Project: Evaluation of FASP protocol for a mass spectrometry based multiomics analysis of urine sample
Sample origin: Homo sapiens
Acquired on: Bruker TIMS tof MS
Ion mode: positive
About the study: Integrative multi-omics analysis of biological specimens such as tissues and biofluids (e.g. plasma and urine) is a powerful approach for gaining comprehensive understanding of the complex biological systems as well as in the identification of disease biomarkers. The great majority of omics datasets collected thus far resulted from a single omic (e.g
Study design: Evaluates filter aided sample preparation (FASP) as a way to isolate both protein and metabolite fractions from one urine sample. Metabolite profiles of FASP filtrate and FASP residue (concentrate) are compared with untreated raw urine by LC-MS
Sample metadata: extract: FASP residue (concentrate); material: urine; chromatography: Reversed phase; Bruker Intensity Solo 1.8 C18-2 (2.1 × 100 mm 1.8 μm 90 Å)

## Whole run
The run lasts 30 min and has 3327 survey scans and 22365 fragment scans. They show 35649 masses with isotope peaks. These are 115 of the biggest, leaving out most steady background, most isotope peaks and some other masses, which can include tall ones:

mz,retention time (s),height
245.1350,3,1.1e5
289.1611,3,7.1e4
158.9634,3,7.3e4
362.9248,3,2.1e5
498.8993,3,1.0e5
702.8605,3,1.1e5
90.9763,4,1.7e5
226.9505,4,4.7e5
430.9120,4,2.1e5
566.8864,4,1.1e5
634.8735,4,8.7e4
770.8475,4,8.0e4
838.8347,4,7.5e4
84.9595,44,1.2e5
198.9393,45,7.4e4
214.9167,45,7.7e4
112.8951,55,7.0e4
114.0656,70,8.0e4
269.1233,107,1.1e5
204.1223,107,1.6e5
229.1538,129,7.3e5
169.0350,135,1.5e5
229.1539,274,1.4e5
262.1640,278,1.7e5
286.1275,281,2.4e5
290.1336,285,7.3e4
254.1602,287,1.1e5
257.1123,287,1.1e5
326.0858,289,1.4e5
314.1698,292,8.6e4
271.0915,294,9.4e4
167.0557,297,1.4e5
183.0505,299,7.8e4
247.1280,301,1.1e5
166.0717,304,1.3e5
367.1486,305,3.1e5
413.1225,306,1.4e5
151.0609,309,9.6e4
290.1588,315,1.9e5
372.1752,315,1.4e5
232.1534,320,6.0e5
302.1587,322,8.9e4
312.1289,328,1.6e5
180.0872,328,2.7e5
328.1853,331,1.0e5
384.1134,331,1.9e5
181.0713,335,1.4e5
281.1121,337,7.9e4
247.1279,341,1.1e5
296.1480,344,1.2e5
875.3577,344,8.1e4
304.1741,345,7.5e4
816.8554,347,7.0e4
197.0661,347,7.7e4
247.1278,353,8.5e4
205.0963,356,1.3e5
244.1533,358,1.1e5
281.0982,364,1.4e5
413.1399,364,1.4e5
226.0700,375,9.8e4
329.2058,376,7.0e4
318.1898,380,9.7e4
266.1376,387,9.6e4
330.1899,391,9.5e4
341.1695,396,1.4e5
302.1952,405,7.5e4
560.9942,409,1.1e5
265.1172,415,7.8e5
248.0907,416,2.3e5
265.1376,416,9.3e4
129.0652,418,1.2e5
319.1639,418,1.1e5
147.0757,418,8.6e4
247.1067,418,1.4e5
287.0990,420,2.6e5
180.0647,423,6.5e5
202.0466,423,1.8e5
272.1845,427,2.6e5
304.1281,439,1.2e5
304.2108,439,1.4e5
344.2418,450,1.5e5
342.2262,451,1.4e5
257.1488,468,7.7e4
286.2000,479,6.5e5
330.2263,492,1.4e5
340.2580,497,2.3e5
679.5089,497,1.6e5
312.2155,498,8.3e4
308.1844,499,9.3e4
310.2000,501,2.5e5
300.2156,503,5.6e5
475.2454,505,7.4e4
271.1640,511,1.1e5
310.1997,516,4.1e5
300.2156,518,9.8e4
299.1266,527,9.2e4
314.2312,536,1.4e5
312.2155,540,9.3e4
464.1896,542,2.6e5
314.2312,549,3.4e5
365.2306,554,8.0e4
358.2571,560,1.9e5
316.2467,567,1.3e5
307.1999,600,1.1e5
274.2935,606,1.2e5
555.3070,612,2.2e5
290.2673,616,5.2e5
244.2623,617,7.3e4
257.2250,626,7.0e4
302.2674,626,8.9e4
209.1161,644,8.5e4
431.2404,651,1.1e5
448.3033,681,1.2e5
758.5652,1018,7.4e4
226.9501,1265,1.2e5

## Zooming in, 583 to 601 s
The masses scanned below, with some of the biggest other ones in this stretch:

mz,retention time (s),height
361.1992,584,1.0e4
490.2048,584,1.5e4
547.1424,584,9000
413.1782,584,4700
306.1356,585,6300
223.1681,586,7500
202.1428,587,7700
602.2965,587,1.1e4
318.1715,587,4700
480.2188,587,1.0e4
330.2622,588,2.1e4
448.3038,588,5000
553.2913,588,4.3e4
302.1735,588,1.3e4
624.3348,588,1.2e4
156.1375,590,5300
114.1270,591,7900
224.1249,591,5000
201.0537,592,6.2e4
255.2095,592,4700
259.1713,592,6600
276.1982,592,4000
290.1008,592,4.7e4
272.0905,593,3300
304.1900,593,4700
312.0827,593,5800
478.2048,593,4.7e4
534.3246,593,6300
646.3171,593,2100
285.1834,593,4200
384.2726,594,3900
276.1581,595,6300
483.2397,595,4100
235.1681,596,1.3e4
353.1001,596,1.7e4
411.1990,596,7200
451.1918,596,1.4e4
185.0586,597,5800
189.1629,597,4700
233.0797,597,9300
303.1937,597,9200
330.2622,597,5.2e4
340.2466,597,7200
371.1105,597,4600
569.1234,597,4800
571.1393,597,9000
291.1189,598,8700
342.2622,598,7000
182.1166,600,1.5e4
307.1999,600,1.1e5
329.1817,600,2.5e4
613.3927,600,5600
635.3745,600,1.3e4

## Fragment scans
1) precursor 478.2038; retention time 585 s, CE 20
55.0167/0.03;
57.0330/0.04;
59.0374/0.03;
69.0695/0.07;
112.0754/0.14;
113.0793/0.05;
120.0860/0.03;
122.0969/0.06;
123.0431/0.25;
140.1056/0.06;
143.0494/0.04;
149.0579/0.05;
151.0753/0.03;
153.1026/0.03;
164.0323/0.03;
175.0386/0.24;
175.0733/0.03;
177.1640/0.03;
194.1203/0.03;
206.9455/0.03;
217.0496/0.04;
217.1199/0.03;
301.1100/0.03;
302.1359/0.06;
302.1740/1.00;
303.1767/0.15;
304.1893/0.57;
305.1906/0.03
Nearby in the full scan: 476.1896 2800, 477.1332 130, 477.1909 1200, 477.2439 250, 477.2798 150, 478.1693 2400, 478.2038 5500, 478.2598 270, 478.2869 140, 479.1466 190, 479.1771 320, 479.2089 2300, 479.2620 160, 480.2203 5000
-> Best ion formula, uncertain: C24H32NO9+.
Annotated peaks: 57.0330: C3H5O+ | 69.0695: C5H9+ | 112.0754: C6H10NO+ | 122.0969: C8H12N+ | 123.0431: C7H7O2+ | 140.1056: C8H14NO+ | 143.0494: C10H7O+ | 175.0386: C10H7O3+ | 302.1740: C18H24NO3+ | 304.1893: C18H26NO3+

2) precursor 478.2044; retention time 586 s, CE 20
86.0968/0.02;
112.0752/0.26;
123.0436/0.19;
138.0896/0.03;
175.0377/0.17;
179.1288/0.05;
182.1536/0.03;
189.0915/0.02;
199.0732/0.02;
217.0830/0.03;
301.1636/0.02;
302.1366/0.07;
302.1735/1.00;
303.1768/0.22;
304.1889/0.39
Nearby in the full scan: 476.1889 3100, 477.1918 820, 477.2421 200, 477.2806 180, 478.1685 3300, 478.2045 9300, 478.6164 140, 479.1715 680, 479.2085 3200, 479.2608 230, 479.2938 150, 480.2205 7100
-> Best ion formula, uncertain: C24H32NO9+.
Annotated peaks: 112.0752: C6H10NO+ | 123.0436: C7H7O2+ | 175.0377: C10H7O3+ | 302.1366: C17H20NO4+ | 302.1735: C18H24NO3+ | 304.1889: C18H26NO3+

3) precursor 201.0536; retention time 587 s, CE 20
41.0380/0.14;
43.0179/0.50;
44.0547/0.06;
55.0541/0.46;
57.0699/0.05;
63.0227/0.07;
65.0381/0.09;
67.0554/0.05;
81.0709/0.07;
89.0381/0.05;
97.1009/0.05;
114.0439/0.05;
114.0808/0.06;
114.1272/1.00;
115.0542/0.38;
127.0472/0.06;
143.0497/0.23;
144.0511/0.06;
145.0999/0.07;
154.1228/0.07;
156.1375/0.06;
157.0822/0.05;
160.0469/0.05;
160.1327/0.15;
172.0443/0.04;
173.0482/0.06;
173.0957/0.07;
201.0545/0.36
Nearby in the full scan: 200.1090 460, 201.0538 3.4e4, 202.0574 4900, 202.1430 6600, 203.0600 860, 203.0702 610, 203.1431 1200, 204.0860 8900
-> Composition C12H9O3+; not identified further. A better scan would help confirm this.

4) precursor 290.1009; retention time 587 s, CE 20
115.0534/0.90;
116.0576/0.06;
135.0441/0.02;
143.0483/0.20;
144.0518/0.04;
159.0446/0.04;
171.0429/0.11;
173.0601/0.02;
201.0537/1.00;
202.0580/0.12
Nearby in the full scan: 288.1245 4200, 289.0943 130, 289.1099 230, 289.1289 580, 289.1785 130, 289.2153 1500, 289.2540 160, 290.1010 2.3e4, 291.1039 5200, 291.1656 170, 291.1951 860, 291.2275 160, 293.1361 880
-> Composition C15H16NO5+; not identified further.
Annotated peaks: 115.0534: C9H7+ | 143.0483: C10H7O+ | 171.0429: C11H7O2+ | 201.0537: C12H9O3+ loss of C3H7NO2

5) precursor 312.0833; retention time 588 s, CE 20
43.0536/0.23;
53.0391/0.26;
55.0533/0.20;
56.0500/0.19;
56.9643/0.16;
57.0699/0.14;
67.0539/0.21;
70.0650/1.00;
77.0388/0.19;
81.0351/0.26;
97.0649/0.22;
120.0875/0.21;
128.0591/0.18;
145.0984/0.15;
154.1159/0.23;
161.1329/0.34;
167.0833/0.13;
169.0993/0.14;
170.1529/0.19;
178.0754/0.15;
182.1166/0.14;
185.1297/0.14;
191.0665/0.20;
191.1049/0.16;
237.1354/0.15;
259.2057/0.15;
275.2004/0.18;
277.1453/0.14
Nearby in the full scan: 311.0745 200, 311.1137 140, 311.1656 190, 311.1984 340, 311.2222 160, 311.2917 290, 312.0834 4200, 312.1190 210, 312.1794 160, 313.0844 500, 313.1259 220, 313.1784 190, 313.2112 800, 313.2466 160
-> Likely formula C15H15NO5 ([M+Na]+, ion C15H15NNaO5+). Another ion of the same compound would help confirm this.
Annotated peaks: 43.0536: C3H7+ | 53.0391: C4H5+ | 55.0533: C4H7+ | 56.0500: C3H6N+ | 57.0699: C4H9+ | 67.0539: C5H7+ | 70.0650: C4H8N+ | 77.0388: C6H5+ | 97.0649: C6H9O+ | 191.0665: C9H12NaO3+

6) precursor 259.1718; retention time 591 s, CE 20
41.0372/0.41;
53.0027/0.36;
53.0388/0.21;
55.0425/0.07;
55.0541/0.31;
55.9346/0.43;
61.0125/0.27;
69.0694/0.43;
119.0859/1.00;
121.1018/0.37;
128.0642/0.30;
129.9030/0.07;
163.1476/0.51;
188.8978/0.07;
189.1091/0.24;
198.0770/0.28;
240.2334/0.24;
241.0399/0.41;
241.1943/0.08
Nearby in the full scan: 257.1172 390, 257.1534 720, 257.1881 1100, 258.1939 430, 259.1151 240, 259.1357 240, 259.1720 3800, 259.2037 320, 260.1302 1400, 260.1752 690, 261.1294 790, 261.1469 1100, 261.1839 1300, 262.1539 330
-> By mass alone: 69.0694 C5H9+, 55.0541 C4H7+, 53.0388 C4H5+.

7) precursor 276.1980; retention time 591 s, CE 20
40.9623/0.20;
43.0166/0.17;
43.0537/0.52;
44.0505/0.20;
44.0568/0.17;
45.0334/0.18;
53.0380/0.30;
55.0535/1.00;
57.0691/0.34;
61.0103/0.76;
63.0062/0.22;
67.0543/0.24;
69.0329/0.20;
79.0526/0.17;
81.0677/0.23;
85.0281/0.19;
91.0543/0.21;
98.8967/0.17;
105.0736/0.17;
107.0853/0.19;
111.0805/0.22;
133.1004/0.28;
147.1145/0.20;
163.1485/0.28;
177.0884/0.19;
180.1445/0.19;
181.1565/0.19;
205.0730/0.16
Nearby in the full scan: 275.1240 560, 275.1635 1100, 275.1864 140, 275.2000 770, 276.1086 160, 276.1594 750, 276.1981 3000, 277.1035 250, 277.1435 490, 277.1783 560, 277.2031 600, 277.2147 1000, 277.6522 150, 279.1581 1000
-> Formula candidates: C14H30NO2S+ 0.60. The first would be C14H29NO2S as [M+H]+. If C14H30NO2S+: fragment formulas: 133.1004 C10H13+, 111.0805 C7H11O+, 107.0853 C8H11+, 105.0736 C5H13S+, 91.0543 C7H7+, 85.0281 C4H5O2+, 69.0329 C4H5O+, 67.0543 C5H7+, 61.0103 C2H5S+, 57.0691 C4H9+, 55.0535 C4H7+, 53.0380 C4H5+, 45.0334 C2H5O+, 43.0537 C3H7+.

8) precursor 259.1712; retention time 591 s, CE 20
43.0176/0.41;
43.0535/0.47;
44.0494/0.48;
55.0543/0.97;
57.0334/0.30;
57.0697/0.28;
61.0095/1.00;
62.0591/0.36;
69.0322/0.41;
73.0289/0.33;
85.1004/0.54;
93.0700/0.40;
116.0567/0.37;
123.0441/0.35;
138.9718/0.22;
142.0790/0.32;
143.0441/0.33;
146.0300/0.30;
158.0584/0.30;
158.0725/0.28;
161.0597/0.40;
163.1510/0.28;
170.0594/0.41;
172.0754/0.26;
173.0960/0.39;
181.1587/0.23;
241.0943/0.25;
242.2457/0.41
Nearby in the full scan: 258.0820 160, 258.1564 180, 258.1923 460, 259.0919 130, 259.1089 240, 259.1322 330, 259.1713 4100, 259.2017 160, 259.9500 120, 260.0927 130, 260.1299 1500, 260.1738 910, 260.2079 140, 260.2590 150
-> By mass alone: 123.0441 C7H7O2+, 93.0700 C7H9+, 85.1004 C6H13+, 57.0697 C4H9+, 57.0334 C3H5O+, 55.0543 C4H7+, 44.0494 C2H6N+, 43.0535 C3H7+, 43.0176 C2H3O+.

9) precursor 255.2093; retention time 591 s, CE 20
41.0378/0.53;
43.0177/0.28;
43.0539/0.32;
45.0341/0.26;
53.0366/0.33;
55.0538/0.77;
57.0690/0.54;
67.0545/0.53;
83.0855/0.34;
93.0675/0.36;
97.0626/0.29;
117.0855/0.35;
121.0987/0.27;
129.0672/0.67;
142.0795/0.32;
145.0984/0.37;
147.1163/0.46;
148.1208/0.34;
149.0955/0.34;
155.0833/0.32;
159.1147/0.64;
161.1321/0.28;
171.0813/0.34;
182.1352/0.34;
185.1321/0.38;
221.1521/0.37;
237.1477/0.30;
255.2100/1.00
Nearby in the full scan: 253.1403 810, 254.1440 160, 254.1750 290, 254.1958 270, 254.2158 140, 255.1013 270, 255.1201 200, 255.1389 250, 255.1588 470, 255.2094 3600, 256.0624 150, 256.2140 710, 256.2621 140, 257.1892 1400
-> Best ion formula, uncertain: C19H27+. May be an in-source fragment. Much of the strong signal is not assigned to this ion.

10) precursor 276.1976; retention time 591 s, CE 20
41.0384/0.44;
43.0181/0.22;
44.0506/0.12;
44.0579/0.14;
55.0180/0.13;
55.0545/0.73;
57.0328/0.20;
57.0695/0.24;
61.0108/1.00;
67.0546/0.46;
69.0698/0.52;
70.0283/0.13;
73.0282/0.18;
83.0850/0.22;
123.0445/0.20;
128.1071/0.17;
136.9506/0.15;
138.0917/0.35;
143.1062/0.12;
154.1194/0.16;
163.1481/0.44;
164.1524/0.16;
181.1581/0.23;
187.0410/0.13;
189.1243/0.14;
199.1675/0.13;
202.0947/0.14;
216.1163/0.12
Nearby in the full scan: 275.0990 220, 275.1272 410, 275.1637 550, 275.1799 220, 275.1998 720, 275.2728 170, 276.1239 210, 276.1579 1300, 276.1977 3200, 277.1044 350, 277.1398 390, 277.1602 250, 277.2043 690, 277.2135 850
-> Formula candidates: C14H30NO2S+ 0.63. The first would be C14H29NO2S as [M+H]+. If C14H30NO2S+: assigned product ions: 199.1675 C12H23O2+, 181.1581 C12H21O+, 163.1481 C12H19+, 143.1062 C8H15O2+, 138.0917 C8H12NO+, 128.1071 C7H14NO+, 83.0850 C6H11+, 73.0282 C3H5O2+, 70.0283 C3H4NO+, 69.0698 C5H9+, 67.0546 C5H7+, 61.0108 C2H5S+, 57.0695 C4H9+, 57.0328 C3H5O+, 55.0545 C4H7+, 55.0180 C3H3O+, 43.0181 C2H3O+, 41.0384 C3H5+.

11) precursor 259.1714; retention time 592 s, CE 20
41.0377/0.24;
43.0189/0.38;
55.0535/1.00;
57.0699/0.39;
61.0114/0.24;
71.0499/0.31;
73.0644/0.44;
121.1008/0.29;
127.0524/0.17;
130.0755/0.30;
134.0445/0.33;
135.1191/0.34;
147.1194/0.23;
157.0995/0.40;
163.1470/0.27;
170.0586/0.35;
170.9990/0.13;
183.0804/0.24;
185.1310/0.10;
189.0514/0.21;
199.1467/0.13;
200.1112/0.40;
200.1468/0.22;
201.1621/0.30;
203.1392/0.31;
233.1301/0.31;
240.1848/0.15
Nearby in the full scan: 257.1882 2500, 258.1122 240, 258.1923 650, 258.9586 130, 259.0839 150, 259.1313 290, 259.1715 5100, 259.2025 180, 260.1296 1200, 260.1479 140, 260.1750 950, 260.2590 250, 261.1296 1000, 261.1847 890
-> By mass alone: 73.0644 C4H9O+, 57.0699 C4H9+, 55.0535 C4H7+.

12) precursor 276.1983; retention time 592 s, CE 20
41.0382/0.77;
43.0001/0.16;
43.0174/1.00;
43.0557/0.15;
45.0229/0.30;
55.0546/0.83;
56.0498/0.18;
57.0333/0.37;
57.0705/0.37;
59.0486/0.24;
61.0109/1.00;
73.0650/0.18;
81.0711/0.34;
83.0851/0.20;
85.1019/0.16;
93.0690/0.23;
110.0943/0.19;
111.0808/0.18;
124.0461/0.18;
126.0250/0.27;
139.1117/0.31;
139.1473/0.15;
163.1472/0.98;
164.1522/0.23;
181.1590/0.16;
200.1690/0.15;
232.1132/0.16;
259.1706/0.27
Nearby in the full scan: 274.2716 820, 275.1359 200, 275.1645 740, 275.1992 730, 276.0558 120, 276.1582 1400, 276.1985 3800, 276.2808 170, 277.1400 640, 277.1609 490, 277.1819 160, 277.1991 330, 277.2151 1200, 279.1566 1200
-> Formula candidates: C14H30NO2S+ 0.47. By mass alone: 139.1473 C10H19+, 83.0851 C6H11+, 73.0650 C4H9O+, 59.0486 C3H7O+, 57.0333 C3H5O+, 56.0498 C3H6N+, 55.0546 C4H7+, 43.0174 C2H3O+, 41.0382 C3H5+.

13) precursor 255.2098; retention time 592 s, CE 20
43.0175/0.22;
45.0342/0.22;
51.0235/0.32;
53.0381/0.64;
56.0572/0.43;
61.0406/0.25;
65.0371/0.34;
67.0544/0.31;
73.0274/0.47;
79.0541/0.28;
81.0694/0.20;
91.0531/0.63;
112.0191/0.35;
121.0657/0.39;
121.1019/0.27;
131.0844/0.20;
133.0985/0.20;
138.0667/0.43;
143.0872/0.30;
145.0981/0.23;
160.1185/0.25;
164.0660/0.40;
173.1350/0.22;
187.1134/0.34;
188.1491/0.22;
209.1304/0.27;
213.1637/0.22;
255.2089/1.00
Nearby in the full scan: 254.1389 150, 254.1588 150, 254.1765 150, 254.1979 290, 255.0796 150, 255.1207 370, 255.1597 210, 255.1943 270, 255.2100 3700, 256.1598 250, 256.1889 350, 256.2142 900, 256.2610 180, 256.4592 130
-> Best ion formula, uncertain: C19H27+. May be an in-source fragment. Much of the strong signal is not assigned to this ion.

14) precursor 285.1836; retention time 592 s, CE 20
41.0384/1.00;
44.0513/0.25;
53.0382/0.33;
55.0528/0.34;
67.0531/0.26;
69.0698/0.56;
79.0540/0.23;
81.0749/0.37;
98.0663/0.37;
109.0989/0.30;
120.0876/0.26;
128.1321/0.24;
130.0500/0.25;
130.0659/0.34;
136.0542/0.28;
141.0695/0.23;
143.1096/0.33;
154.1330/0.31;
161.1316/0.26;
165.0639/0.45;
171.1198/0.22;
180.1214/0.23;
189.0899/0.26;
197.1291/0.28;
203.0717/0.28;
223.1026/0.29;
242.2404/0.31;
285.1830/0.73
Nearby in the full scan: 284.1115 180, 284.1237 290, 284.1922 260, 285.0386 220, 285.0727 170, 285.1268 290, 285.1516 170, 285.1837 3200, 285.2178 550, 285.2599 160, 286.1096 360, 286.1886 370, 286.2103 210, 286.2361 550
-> Best ion formula, uncertain: C19H25O2+. Much of the strong signal is not assigned to this ion.

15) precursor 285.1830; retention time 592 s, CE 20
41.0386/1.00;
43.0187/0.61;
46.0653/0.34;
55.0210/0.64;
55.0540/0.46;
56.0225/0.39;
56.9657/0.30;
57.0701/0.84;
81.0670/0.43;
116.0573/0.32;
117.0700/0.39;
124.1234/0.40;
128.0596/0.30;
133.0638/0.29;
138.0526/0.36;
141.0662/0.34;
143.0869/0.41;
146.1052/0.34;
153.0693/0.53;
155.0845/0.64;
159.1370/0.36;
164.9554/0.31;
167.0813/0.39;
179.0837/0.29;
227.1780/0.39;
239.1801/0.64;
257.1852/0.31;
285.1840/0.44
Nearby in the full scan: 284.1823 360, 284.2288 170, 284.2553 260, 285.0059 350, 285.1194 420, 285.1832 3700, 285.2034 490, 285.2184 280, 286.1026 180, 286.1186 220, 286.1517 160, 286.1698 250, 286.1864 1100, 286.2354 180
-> Best ion formula, uncertain: C19H25O2+.

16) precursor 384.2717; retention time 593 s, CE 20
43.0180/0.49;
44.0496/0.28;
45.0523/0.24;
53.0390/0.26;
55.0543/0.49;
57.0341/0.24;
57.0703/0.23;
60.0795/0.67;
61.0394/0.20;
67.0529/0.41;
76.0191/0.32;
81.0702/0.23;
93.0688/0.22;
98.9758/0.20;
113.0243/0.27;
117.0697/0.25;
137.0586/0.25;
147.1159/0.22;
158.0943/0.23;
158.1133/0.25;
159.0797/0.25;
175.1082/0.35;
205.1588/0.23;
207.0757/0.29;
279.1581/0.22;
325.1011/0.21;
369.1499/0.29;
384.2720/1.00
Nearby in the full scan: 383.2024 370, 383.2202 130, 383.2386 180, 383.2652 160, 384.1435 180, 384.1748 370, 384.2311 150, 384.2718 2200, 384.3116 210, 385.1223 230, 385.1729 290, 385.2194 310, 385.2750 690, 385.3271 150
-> Best ion formula, uncertain: C21H38NO5+. A better scan would help confirm this.

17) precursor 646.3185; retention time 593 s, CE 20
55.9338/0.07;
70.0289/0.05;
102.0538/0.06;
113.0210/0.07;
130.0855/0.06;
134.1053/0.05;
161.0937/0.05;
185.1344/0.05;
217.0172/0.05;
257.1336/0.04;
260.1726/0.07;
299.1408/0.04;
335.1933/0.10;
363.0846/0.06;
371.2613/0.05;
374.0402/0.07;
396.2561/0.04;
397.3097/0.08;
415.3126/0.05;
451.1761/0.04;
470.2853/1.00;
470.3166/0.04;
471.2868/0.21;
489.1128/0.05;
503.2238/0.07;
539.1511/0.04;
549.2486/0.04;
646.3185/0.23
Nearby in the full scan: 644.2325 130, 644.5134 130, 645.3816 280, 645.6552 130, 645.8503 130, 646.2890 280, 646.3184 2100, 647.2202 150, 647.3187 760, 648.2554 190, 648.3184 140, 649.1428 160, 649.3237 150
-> Best ion formula, uncertain: C32H49NNaO11+. Another ion of the same compound would help confirm this.
Annotated peaks: 70.0289: C3H4NO+ | 102.0538: C4H8NO2+ | 113.0210: C3H6NaO3+ | 130.0855: C6H12NO2+ | 161.0937: C9H14NaO+ | 299.1408: C22H19O+ | 396.2561: C18H38NO8+ | 397.3097: C27H41O2+ | 470.2853: C26H41NNaO5+ | 646.3185: precursor

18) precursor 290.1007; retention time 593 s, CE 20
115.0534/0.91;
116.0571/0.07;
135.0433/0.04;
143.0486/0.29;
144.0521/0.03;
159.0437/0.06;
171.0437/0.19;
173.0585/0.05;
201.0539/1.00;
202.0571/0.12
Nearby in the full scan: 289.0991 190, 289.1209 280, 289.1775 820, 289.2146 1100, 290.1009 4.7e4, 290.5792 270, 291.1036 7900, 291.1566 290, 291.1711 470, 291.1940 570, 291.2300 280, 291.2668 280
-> Elutes with scan 5, and together they fit one molecule, C15H15NO5, as [M+Na]+ there and [M+H]+ here. So this ion is probably C15H16NO5+.
Annotated peaks: 115.0534: C9H7+ | 143.0486: C10H7O+ | 159.0437: C10H7O2+ | 171.0437: C11H7O2+ | 173.0585: C11H9O2+ | 201.0539: C12H9O3+ loss of C3H7NO2

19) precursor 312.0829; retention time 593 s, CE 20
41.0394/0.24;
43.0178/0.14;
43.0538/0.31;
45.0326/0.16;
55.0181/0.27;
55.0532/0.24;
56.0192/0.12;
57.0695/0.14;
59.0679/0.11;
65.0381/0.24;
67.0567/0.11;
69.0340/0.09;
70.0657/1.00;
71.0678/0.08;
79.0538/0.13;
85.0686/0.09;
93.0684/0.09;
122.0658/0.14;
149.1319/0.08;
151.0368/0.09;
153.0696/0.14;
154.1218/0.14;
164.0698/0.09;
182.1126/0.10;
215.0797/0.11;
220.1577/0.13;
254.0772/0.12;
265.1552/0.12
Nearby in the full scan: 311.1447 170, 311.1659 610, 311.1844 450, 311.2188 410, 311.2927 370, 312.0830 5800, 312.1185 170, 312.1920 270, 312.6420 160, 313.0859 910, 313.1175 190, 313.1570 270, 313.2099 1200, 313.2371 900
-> Best ion formula, uncertain: C15H15NNaO5+.
Annotated peaks: 41.0394: C3H5+ | 43.0178: C2H3O+ | 43.0538: C3H7+ | 45.0326: C2H5O+ | 55.0181: C3H3O+ | 55.0532: C4H7+ | 57.0695: C4H9+ | 65.0381: C5H5+ | 69.0340: C4H5O+ | 70.0657: C4H8N+ | 79.0538: C6H7+ | 151.0368: C6H8NaO3+ | 153.0696: C12H9+ | 164.0698: C9H10NO2+ | 254.0772: C13H13NNaO3+ loss of C2H2O2

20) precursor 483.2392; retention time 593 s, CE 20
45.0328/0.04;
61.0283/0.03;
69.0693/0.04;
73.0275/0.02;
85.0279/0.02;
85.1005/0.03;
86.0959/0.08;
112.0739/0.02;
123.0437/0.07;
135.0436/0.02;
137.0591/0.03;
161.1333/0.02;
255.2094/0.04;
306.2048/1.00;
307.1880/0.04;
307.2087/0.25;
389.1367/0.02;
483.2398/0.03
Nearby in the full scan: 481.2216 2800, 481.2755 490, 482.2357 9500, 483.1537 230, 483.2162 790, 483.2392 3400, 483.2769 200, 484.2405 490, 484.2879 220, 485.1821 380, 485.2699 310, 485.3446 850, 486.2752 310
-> By mass alone: 123.0437 C7H7O2+, 86.0959 C5H12N+.

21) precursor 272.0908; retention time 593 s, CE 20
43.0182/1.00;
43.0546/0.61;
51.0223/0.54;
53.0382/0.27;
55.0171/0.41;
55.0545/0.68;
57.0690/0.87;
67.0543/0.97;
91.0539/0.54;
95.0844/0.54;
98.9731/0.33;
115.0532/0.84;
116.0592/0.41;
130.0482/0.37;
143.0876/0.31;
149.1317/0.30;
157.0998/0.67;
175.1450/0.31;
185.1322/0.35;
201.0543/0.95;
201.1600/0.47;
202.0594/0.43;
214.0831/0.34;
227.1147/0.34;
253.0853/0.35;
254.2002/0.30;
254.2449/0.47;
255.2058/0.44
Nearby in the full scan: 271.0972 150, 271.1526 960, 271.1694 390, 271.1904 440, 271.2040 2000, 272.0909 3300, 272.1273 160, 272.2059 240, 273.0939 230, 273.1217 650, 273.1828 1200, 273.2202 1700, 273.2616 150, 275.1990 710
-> Composition C15H14NO4+; not identified further. Another ion of the same compound would help confirm this.
Annotated peaks: 43.0182: C2H3O+ | 43.0546: C3H7+ | 51.0223: C4H3+ | 53.0382: C4H5+ | 55.0171: C3H3O+ | 55.0545: C4H7+ | 67.0543: C5H7+ | 91.0539: C7H7+ | 115.0532: C9H7+ | 157.0998: C12H13+ | 201.0543: C12H9O3+ loss of C3H5NO

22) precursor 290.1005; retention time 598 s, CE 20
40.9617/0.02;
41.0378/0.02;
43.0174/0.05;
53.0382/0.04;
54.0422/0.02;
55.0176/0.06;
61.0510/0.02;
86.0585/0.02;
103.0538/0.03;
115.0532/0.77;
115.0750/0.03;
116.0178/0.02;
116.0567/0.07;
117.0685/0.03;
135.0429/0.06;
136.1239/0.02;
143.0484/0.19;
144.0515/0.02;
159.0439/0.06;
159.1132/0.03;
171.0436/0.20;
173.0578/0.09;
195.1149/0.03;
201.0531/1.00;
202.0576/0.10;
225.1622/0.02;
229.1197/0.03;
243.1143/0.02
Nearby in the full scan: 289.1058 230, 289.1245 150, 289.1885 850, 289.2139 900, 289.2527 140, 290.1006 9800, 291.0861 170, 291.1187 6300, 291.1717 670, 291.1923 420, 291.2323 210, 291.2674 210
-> Comes out with scan 5, and the two masses fit one molecule, C15H15NO5, as [M+Na]+ there and [M+H]+ here. The ion is then C15H16NO5+.
Annotated peaks: 43.0174: C2H3O+ | 53.0382: C4H5+ | 55.0176: C3H3O+ | 115.0532: C9H7+ | 135.0429: C8H7O2+ | 143.0484: C10H7O+ | 159.0439: C10H7O2+ | 171.0436: C11H7O2+ | 201.0531: C12H9O3+ loss of C3H7NO2

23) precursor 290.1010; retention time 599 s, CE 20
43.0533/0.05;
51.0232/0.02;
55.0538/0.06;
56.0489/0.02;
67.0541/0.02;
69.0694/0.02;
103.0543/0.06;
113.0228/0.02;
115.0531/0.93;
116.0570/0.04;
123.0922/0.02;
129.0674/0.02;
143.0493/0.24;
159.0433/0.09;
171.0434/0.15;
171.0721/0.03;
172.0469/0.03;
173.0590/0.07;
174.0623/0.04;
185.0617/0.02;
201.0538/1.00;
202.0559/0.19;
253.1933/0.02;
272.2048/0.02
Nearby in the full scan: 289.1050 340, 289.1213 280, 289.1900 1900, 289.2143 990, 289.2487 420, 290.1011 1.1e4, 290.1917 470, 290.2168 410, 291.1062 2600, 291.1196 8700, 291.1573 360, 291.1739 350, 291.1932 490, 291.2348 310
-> Comes out with scan 5, and the two masses fit one molecule, C15H15NO5, as [M+Na]+ there and [M+H]+ here. The ion is then C15H16NO5+.
Annotated peaks: 43.0533: C3H7+ | 55.0538: C4H7+ | 103.0543: C8H7+ | 115.0531: C9H7+ | 143.0493: C10H7O+ | 159.0433: C10H7O2+ | 171.0434: C11H7O2+ | 173.0590: C11H9O2+ | 201.0538: C12H9O3+ loss of C3H7NO2

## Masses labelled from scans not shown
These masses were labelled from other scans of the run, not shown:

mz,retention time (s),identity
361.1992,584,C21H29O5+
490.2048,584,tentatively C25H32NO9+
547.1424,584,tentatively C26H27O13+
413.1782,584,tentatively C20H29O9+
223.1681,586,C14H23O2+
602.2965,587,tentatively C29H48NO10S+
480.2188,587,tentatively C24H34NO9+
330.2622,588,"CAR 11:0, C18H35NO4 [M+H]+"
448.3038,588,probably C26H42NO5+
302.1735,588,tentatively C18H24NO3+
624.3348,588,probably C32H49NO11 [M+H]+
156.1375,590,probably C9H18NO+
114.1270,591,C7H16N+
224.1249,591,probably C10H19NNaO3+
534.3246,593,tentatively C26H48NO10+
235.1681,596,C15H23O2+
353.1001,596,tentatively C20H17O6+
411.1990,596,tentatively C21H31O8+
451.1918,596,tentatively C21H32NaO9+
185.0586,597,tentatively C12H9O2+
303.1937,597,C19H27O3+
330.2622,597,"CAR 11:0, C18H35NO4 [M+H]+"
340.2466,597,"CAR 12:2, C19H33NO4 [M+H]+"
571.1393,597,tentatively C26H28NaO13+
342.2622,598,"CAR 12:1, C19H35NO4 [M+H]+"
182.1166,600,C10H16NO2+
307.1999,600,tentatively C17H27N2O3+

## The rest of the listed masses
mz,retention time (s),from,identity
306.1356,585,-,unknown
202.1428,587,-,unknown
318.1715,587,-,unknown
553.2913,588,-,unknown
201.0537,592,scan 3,probably C12H9O3+
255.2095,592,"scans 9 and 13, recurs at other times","tentatively C19H27+ (the spectrum may be mixed) (perhaps background, or a peak's tail)"
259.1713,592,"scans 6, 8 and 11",unknown
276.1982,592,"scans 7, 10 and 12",unknown
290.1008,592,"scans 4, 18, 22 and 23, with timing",probably [M+H]+ of the molecule that gives 312.0827 (C15H15NO5)
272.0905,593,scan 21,probably C15H14NO4+
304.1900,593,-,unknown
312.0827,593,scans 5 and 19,probably C15H15NO5 [M+Na]+
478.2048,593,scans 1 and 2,tentatively C24H32NO9+
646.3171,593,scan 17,tentatively C32H49NNaO11+
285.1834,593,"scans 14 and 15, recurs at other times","tentatively C19H25O2+ (the spectrum may be mixed) (perhaps background, or a peak's tail)"
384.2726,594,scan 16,tentatively C21H38NO5+
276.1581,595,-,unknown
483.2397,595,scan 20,unknown
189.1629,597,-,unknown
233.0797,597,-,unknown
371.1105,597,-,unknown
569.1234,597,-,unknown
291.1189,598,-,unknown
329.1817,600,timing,probably [M+Na]+ of the molecule that gives 307.1999 (tentatively C17H26N2O3)
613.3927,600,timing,probably [2M+H]+ of the molecule that gives 307.1999 (tentatively C17H26N2O3)
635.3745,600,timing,probably [2M+Na]+ of the molecule that gives 307.1999 (tentatively C17H26N2O3)

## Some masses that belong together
- At 593 s, 2 masses probably come from one molecule, C15H15NO5: 312.0827 [M+Na]+ and 290.1008 [M+H]+.
- At 600 s, 4 masses probably come from one molecule, C17H26N2O3: 307.1999 [M+H]+, 329.1817 [M+Na]+, 613.3927 [2M+H]+ and 635.3745 [2M+Na]+.